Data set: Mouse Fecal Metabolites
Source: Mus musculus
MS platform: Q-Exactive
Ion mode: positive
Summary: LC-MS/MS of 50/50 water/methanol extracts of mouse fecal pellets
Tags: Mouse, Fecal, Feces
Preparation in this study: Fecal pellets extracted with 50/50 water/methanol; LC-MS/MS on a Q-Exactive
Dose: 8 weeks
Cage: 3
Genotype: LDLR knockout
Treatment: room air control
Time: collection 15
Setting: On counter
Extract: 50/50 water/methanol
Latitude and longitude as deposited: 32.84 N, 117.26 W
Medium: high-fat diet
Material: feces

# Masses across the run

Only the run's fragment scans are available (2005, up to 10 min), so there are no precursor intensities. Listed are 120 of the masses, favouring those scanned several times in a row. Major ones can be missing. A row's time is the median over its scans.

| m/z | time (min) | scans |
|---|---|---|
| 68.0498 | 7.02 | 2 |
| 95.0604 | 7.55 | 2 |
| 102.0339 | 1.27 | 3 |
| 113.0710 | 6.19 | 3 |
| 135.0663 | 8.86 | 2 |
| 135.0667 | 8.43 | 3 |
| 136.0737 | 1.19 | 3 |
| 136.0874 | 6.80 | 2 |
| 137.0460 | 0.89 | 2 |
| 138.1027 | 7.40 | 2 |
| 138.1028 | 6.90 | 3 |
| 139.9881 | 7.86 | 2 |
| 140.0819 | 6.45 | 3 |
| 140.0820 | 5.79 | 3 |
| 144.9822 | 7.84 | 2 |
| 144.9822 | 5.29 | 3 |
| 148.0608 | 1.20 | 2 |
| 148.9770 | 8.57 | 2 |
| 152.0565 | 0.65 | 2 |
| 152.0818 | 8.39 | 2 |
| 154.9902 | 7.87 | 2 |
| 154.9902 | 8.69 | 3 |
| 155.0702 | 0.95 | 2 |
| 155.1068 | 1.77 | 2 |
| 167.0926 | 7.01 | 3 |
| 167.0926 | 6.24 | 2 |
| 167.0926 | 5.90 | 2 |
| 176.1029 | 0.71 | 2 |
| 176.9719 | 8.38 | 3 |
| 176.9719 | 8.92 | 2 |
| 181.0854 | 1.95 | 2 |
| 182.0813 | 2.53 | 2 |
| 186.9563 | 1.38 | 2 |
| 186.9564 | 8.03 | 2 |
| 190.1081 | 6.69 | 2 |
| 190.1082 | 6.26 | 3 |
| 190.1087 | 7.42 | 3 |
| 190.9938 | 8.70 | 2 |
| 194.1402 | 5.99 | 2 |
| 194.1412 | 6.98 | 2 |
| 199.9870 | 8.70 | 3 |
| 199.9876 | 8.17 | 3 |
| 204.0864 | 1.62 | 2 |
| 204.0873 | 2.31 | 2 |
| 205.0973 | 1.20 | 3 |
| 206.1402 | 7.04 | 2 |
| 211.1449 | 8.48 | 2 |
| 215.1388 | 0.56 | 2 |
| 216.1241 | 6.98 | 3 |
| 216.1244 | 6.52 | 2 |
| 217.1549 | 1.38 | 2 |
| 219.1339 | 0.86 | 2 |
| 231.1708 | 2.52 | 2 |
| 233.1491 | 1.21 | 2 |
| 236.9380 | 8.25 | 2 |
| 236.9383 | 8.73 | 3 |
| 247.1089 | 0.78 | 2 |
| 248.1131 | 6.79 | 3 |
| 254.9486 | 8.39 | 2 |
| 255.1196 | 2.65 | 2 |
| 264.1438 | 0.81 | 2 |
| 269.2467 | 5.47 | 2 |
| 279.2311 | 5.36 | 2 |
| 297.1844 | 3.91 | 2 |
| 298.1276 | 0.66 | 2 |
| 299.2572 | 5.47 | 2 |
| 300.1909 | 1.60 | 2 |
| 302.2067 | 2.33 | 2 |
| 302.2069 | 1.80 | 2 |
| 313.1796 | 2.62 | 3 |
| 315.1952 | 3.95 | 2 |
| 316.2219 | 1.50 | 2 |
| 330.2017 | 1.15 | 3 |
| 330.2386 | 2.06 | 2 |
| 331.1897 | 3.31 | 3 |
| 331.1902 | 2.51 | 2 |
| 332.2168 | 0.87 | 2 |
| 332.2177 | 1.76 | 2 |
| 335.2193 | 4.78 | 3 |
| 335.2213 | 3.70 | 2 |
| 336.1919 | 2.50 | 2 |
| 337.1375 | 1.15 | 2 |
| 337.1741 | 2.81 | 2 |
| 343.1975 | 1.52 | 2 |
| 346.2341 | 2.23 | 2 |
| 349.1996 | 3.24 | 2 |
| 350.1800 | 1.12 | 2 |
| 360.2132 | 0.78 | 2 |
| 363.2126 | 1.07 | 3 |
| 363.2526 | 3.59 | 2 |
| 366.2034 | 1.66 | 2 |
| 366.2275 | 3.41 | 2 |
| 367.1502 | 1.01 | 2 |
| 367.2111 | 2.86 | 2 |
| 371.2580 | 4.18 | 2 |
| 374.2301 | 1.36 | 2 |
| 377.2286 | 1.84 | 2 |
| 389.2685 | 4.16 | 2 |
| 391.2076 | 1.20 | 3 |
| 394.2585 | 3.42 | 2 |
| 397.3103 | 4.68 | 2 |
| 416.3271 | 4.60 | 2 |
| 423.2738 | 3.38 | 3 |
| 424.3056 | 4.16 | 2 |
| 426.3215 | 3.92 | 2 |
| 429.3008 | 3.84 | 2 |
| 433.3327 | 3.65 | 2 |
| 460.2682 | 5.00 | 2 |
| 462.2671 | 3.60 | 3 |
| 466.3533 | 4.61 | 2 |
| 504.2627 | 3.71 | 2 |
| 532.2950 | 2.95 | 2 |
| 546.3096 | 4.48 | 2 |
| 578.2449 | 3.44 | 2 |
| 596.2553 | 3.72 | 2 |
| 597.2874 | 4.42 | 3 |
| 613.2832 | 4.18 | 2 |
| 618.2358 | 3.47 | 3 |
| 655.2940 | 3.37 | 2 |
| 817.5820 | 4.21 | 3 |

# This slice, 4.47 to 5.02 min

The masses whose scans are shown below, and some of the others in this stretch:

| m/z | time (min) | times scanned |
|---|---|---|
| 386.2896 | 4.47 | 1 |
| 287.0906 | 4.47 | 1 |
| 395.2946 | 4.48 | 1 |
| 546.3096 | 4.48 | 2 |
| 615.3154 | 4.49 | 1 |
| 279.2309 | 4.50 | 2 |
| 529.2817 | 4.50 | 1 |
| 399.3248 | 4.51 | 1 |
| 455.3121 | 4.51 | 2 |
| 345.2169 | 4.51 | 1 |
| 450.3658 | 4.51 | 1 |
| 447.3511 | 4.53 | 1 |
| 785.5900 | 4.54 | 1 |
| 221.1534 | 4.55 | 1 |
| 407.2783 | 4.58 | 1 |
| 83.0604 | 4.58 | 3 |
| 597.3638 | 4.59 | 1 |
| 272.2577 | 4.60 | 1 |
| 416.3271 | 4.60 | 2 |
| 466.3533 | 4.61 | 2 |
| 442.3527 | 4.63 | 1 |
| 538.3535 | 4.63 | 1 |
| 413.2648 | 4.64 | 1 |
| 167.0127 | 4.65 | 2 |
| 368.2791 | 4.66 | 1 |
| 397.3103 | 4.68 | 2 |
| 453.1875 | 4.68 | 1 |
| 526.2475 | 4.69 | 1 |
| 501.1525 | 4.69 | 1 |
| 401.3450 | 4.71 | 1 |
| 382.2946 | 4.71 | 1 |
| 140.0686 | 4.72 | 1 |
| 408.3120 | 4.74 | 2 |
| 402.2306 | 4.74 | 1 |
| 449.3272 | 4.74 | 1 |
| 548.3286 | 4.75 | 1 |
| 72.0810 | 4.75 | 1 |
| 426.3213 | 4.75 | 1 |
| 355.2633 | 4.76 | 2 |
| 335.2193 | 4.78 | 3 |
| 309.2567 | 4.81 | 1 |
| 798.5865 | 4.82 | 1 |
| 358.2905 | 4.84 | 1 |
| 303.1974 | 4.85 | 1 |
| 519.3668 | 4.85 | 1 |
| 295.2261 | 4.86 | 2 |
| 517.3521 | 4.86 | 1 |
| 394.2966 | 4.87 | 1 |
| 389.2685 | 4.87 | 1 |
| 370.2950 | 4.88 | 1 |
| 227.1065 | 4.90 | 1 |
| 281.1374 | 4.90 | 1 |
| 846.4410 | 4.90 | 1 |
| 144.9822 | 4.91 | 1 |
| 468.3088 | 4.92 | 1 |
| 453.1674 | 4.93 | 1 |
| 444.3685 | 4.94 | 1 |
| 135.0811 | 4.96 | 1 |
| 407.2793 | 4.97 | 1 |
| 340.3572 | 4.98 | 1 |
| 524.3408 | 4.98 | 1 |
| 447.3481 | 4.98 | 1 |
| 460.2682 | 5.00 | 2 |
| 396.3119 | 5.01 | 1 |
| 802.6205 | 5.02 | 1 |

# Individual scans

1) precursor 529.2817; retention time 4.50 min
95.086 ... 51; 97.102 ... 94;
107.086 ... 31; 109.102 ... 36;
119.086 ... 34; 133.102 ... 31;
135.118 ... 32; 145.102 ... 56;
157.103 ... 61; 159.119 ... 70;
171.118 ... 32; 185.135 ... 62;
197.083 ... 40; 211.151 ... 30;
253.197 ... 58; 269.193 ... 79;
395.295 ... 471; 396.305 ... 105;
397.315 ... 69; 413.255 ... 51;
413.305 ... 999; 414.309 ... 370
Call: The ion is C27H45O8S+.

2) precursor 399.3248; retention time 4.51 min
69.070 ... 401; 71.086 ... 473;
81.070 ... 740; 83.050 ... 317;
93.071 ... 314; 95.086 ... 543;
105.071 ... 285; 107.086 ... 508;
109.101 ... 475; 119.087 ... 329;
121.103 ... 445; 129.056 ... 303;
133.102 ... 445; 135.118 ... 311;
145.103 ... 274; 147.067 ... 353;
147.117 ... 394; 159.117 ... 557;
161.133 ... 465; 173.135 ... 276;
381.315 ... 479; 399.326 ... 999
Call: The ion is C27H43O2+. Estimated probability 0.99.
Assigned peaks: 69.070 C5H9+; 71.086 C5H11+; 81.070 C6H9+; 83.050 C5H7O+; 93.071 C7H9+; 95.086 C7H11+; 105.071 C8H9+; 107.086 C8H11+; 109.101 C8H13+; 133.102 C10H13+; 147.117 C11H15+; 159.117 C12H15+; 161.133 C12H17+; 381.315 C27H41O+ loss of H2O; 399.326 C27H43O2+ (precursor)

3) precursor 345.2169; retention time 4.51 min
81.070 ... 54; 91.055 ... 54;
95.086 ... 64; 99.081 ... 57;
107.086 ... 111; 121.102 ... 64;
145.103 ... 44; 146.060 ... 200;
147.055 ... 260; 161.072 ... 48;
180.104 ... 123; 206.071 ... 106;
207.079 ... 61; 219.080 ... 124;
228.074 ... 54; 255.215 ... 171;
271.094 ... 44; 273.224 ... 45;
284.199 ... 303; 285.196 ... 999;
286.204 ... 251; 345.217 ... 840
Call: C20H29N2O3+; most likely C20H28N2O3 as [M+H]+. No structure assigned. Estimated probability 0.80.
Assigned peaks: 81.070 C6H9+; 91.055 C7H7+; 95.086 C7H11+; 99.081 C6H11O+; 107.086 C8H11+; 146.060 C9H8NO+; 147.055 C8H7N2O+; 161.072 C9H9N2O+; 284.199 C19H26NO+ loss of CH3NO2; 285.196 C18H25N2O+ loss of C2H4O2; 286.204 C18H26N2O+•; 345.217 C20H29N2O3+ (precursor)

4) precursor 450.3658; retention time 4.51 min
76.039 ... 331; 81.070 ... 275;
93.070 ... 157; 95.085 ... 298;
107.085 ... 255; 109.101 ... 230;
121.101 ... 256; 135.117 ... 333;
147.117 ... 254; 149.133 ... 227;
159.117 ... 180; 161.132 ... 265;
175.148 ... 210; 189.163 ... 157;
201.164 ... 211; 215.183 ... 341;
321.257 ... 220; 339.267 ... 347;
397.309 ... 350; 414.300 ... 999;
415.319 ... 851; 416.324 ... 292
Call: Fragments with one fitting formula: 161.132 C12H17+, 159.117 C12H15+, 149.133 C11H17+, 147.117 C11H15+, 135.117 C10H15+, 121.101 C9H13+, 109.101 C8H13+, 107.085 C8H11+, 95.085 C7H11+, 93.070 C7H9+, 81.070 C6H9+, 76.039 C2H6NO2+.

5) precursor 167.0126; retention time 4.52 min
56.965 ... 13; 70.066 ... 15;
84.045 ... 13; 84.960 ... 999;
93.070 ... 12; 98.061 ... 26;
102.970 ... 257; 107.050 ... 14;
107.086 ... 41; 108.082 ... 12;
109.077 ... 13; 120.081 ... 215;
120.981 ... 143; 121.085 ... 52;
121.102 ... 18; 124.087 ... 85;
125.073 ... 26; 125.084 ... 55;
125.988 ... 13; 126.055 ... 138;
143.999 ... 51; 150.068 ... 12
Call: Probably not a sample metabolite as such: calcium adduct ion, CaC5H7N2O2+. This scan alone may not settle the call. Estimated probability 0.87.

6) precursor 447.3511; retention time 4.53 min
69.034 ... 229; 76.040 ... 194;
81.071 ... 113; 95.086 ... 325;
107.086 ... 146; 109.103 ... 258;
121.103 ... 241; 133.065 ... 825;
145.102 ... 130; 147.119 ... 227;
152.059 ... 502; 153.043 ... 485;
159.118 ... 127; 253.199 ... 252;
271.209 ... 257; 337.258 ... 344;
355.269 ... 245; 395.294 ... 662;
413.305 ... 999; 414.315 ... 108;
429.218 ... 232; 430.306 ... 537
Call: Fragments with one fitting formula: 145.102 C11H13+, 107.086 C8H11+, 95.086 C7H11+, 81.071 C6H9+, 76.040 C2H6NO2+, 69.034 C4H5O+.

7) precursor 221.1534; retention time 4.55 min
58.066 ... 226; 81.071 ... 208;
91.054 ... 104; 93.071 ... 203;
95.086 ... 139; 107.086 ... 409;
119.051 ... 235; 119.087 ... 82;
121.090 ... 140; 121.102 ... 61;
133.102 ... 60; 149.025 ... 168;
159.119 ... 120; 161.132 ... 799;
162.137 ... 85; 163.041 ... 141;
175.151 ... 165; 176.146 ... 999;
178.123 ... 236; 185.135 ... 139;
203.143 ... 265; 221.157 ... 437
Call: The ion is C14H21O2+.

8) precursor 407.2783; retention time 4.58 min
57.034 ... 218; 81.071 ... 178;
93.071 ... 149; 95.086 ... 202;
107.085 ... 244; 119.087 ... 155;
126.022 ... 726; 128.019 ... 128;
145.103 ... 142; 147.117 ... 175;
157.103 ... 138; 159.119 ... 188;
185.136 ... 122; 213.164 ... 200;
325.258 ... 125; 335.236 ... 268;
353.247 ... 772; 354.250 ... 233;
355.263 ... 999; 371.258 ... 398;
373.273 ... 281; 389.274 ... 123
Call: The ion is C24H39O5+.

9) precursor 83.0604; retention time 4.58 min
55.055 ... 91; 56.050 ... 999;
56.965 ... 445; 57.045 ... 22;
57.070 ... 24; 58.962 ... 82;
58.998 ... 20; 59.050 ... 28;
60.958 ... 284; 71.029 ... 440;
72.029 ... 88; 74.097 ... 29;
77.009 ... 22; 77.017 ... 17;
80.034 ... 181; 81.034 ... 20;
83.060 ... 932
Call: The ion is C4H7N2+. This scan alone may not settle the call.

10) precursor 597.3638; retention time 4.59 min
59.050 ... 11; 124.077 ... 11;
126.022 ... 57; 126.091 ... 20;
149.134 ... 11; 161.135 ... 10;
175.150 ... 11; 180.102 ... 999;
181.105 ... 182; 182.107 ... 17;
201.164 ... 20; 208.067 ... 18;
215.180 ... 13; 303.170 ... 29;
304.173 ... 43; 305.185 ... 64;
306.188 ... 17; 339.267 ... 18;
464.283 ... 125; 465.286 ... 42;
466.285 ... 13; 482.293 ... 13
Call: Tentatively Stercobilinogen, CCC1C(=O)NC(Cc2[nH]c(Cc3[nH]c(CC4NC(=O)C(C)C4CC)c(C)c3CCC(=O)O)c(CCC(=O)O)c2C)C1C (C33H48N4O6, [M+H]+). Estimated probability 0.69. Class: Tetrapyrroles and derivatives.
Possible structures for C33H48N4O6 [M+H]+ (probability): Stercobilinogen, CCC1C(=O)NC(Cc2[nH]c(Cc3[nH]c(CC4NC(=O)C(C)C4CC)c(C)c3CCC(=O)O)c(CCC(=O)O)c2C)C1C 69%; none of these 31%
Assigned peaks: 180.102 C10H14NO2+; 305.185 C17H25N2O3+; 464.283 C32H36N2O+•

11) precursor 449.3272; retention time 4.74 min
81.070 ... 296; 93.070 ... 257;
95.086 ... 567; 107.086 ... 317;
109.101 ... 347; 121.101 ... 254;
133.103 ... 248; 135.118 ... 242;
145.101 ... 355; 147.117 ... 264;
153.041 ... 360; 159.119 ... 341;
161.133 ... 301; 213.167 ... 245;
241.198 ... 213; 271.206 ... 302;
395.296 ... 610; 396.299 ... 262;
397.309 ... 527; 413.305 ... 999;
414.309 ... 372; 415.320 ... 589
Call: The ion is C27H45O5+.

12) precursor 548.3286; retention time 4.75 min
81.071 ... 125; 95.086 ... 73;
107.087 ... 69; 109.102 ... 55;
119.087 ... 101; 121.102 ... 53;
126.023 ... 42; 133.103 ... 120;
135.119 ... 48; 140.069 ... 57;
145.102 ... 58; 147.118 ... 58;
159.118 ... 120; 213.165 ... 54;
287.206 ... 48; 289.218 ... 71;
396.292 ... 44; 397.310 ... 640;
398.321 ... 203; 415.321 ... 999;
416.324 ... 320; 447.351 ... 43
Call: Fragments with one fitting formula: 145.102 C11H13+, 109.102 C8H13+, 107.087 C8H11+, 95.086 C7H11+, 81.071 C6H9+.

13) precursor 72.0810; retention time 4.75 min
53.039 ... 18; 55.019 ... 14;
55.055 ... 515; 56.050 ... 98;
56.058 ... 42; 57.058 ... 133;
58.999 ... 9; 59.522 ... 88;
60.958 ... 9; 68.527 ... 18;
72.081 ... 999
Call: Best ion formula, uncertain: C4H10N+. May be an in-source fragment. Estimated probability 0.87.
Assigned peaks: 55.055 C4H7+ loss of NH3; 56.050 C3H6N+ loss of CH4; 72.081 C4H10N+ (precursor)

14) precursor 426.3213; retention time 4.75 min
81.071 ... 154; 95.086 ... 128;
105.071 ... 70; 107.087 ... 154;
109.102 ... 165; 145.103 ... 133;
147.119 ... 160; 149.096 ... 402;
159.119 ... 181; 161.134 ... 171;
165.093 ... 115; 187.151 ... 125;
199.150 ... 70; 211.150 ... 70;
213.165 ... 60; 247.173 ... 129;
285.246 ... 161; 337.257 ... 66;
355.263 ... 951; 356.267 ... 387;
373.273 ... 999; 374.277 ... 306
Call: [M+NH4]+ of C24H40O5; probably cholic acid, CC(CCC(=O)O)C1CCC2C3C(O)CC4CC(O)CCC4(C)C3CC(O)C12C or a near isomer. This scan alone may not settle the call. Estimated probability 0.84.
Possible structures for C24H40O5 [M+NH4]+ (probability): cholic acid, CC(CCC(=O)O)C1CCC2C3C(O)CC4CC(O)CCC4(C)C3CC(O)C12C 18%; 6a,12a-Dihydroxylithocholic acid, CC(CCC(=O)O)C1CCC2C3CC(O)C4CC(O)CCC4(C)C3CC(O)C12C 6%; 3beta,5alpha,6beta-Trihydroxycholan-24-oic Acid, CC(CCC(=O)O)C1CCC2C3CC(O)C4(O)CC(O)CCC4(C)C3CCC12C 6%; CC(CCC(=O)O)C1CCC2C3C(O)CC4CC(O)CCC4(C)C3C(O)CC12C 6%; CC(CCC(=O)O)C1CC(O)C2C3CCC4CC(O)CCC4(C)C3C(O)CC12C 6%; none of these 58%
Assigned peaks: 81.071 C6H9+; 95.086 C7H11+; 105.071 C8H9+; 149.096 C10H13O+; 213.165 C16H21+; 355.263 C24H35O2+; 373.273 C24H37O3+ loss of 2 H2O + NH3

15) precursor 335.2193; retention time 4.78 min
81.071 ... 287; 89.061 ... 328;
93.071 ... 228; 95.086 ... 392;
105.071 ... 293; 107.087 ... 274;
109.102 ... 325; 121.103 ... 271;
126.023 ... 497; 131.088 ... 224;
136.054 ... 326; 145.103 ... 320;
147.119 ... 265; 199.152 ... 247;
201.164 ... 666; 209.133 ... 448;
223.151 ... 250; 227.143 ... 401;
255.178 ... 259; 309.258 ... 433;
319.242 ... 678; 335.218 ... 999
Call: Fragments with one fitting formula: 109.102 C8H13+, 105.071 C8H9+, 95.086 C7H11+, 93.071 C7H9+, 89.061 C4H9O2+, 81.071 C6H9+.

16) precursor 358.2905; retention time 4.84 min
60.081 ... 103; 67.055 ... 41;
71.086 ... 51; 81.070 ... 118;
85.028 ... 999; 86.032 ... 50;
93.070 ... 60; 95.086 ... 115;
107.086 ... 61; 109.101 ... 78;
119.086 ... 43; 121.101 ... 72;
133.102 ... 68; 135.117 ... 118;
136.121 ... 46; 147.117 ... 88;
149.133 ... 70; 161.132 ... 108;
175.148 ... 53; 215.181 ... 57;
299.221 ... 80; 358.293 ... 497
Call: Fragments with one fitting formula: 149.133 C11H17+, 147.117 C11H15+, 135.117 C10H15+, 133.102 C10H13+, 121.101 C9H13+, 109.101 C8H13+, 107.086 C8H11+, 95.086 C7H11+, 93.070 C7H9+, 85.028 C4H5O2+, 81.070 C6H9+, 71.086 C5H11+, 60.081 C3H10N+.

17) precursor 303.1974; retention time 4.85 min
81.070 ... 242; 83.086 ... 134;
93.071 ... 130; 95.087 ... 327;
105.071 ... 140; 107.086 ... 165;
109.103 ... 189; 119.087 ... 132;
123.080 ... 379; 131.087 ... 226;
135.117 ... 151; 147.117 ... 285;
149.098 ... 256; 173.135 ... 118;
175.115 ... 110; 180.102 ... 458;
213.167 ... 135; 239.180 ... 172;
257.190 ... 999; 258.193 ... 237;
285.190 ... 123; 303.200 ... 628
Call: Fragments with one fitting formula: 147.117 C11H15+, 135.117 C10H15+, 107.086 C8H11+, 95.087 C7H11+, 93.071 C7H9+, 83.086 C6H11+, 81.070 C6H9+.

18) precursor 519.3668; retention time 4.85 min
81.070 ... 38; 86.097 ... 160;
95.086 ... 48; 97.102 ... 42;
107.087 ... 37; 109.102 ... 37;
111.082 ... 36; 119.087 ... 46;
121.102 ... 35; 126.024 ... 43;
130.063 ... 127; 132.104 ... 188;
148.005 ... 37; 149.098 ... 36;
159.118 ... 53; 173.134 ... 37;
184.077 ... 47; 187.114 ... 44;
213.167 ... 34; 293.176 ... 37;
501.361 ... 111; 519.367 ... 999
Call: Fragments with one fitting formula: 173.134 C13H17+, 121.102 C9H13+, 119.087 C9H11+, 97.102 C7H13+, 95.086 C7H11+, 86.097 C5H12N+, 81.070 C6H9+.

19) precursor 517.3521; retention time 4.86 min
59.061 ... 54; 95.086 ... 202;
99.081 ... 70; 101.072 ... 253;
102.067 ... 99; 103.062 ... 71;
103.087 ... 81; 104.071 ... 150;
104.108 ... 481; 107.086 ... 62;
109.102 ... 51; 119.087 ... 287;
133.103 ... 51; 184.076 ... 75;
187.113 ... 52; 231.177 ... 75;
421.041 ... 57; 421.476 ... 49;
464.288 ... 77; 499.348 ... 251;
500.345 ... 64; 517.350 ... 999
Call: Best ion formula, uncertain: C31H49O6+. This scan alone may not settle the call.

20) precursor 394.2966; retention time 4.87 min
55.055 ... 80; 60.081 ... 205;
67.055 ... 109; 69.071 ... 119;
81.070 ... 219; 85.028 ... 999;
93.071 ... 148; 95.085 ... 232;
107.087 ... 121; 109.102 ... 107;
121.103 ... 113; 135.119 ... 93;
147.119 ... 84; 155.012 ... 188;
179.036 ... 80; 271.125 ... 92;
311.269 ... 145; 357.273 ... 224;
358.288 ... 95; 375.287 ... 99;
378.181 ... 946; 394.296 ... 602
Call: The ion is C23H40NO4+. Estimated probability 0.91. Class: Fatty Acyls. This scan alone may not settle the call.
Assigned peaks: 55.055 C4H7+; 60.081 C3H10N+; 67.055 C5H7+; 69.071 C5H9+; 81.070 C6H9+; 85.028 C4H5O2+; 93.071 C7H9+; 95.085 C7H11+; 394.296 C23H40NO4+ (precursor)

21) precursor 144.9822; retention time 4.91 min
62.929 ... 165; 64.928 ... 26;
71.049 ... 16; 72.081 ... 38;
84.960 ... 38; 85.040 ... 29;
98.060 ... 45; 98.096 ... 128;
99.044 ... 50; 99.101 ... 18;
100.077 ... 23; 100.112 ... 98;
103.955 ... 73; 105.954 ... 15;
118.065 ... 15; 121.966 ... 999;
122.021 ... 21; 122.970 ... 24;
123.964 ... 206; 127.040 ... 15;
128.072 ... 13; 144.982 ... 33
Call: Likely inorganic or metal-containing ion. Estimated probability 0.80.

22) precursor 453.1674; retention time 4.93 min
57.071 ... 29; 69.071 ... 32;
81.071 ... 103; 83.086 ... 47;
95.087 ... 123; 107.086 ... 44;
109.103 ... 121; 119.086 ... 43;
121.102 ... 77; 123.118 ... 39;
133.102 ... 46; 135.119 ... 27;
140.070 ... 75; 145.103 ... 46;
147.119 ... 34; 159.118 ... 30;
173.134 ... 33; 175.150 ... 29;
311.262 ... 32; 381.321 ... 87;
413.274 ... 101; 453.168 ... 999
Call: Fragments with one fitting formula: 133.102 C10H13+, 123.118 C9H15+, 119.086 C9H11+, 107.086 C8H11+, 95.087 C7H11+, 83.086 C6H11+, 81.071 C6H9+, 69.071 C5H9+, 57.071 C4H9+.

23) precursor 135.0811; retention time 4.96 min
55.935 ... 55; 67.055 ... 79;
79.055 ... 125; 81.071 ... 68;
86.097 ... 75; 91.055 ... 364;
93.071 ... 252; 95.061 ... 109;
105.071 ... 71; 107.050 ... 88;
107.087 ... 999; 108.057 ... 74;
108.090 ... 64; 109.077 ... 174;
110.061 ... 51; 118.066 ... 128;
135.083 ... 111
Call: The ion is C9H11O+. May be an in-source fragment.

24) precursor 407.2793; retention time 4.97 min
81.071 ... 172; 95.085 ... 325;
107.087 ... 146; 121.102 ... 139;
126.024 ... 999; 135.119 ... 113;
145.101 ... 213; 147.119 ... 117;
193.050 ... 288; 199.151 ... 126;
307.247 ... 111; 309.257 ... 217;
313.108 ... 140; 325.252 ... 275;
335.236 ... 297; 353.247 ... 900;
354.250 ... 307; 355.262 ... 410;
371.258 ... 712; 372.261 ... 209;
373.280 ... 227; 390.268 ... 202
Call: C24H39O5+; most likely C24H38O5 as [M+H]+. No structure assigned. Estimated probability 0.96.
Assigned peaks: 81.071 C6H9+; 95.085 C7H11+; 121.102 C9H13+; 145.101 C11H13+; 193.050 C10H9O4+; 307.247 C16H35O5+; 309.257 C23H33+; 325.252 C23H33O+; 335.236 C24H31O+; 353.247 C24H33O2+ loss of 3 H2O; 371.258 C24H35O3+ loss of 2 H2O

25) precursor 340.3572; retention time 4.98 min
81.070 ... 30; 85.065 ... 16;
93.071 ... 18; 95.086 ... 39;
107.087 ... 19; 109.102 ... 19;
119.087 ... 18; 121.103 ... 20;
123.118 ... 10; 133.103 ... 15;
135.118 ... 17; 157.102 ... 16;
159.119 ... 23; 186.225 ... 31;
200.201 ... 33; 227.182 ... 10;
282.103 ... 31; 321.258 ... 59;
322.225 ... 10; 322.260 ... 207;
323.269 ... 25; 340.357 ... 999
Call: The ion is C22H46NO+. This scan alone may not settle the call.

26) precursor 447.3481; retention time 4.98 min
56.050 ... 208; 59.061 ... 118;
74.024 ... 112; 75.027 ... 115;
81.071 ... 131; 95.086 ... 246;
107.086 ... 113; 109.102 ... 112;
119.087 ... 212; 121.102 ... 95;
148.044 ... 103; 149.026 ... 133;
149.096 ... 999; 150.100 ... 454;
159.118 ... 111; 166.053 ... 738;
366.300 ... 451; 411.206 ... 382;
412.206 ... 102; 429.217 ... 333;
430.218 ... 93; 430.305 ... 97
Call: Best ion formula, uncertain: C28H47O4+. This scan alone may not settle the call. Some main peaks are unassigned, so the spectrum may be mixed.

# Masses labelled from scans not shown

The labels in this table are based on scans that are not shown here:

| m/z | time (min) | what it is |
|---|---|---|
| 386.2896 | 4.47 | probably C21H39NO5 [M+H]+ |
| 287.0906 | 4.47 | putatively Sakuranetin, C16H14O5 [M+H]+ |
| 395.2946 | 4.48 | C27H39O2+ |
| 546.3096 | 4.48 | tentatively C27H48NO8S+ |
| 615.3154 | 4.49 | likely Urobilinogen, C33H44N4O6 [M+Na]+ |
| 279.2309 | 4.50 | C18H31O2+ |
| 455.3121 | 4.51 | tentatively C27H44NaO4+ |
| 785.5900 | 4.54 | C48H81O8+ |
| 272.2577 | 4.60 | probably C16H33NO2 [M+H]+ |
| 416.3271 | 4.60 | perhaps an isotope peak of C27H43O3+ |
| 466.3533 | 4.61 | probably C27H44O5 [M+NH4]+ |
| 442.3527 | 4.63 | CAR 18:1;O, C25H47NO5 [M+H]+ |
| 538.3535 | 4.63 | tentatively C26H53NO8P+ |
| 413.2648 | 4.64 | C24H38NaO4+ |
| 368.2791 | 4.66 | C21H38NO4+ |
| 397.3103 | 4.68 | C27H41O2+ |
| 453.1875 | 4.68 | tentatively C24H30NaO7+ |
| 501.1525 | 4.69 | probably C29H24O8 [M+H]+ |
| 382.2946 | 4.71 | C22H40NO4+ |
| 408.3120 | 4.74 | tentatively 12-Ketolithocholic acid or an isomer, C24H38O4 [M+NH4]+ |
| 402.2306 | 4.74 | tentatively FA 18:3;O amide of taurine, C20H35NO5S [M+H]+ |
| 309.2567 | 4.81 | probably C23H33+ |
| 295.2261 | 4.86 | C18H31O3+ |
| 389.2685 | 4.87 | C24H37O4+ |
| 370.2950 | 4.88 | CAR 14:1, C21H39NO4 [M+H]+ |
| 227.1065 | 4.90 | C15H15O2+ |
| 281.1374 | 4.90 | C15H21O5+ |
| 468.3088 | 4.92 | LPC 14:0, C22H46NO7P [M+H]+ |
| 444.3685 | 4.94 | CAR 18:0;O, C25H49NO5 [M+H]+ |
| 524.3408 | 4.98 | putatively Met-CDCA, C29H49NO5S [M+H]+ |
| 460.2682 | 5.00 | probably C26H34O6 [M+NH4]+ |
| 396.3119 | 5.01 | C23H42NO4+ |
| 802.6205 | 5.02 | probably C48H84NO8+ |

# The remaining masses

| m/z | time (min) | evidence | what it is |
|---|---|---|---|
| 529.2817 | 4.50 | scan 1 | probably C27H45O8S+ |
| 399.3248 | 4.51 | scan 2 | C27H43O2+ |
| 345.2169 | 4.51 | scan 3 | probably C20H28N2O3 [M+H]+ |
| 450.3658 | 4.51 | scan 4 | not assigned |
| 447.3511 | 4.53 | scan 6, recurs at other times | not assigned (perhaps background, or a peak's tail) |
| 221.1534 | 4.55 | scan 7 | probably C14H21O2+ |
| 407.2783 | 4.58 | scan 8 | probably C24H39O5+ |
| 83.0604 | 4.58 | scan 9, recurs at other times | probably C4H7N2+ (perhaps background, or a peak's tail) |
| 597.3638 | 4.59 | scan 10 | tentatively Stercobilinogen, C33H48N4O6 [M+H]+ |
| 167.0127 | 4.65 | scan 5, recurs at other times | probably a calcium adduct ion (perhaps background, or a peak's tail) |
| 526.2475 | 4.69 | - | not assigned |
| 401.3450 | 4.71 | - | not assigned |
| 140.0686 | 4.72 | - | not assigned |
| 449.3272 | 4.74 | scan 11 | probably C27H45O5+ |
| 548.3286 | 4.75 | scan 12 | not assigned |
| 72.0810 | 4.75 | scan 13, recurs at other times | tentatively C4H10N+ (perhaps background, or a peak's tail) |
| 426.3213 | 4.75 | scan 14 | likely cholic acid or an isomer, C24H40O5 [M+NH4]+ |
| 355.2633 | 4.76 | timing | probably [M+H-2H2O]+ of the molecule that gives 408.3120 (tentatively 12-Ketolithocholic acid or an isomer) |
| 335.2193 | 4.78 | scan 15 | not assigned |
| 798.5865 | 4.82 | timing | probably [2M+NH4]+ of the molecule that gives 408.3120 (tentatively 12-Ketolithocholic acid or an isomer) |
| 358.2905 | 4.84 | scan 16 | not assigned |
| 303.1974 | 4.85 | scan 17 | not assigned |
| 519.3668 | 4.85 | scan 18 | not assigned |
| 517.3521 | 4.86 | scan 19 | tentatively C31H49O6+ |
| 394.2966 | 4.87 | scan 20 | probably C23H40NO4+ |
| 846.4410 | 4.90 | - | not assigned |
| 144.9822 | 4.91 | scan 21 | probably an inorganic or metal-containing ion |
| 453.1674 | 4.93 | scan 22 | not assigned |
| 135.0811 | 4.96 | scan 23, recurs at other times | probably C9H11O+ (perhaps background, or a peak's tail) |
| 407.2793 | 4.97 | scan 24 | probably C24H38O5 [M+H]+ |
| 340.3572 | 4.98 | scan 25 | probably C22H46NO+ |
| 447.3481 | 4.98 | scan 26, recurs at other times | tentatively C28H47O4+ (the spectrum may be mixed) (perhaps background, or a peak's tail) |

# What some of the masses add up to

- At 4.74 min, 3 masses probably come from one molecule, tentatively 12-Ketolithocholic acid or an isomer (C24H38O4): 408.3120 [M+NH4]+, 355.2633 [M+H-2H2O]+ and 798.5865 [2M+NH4]+.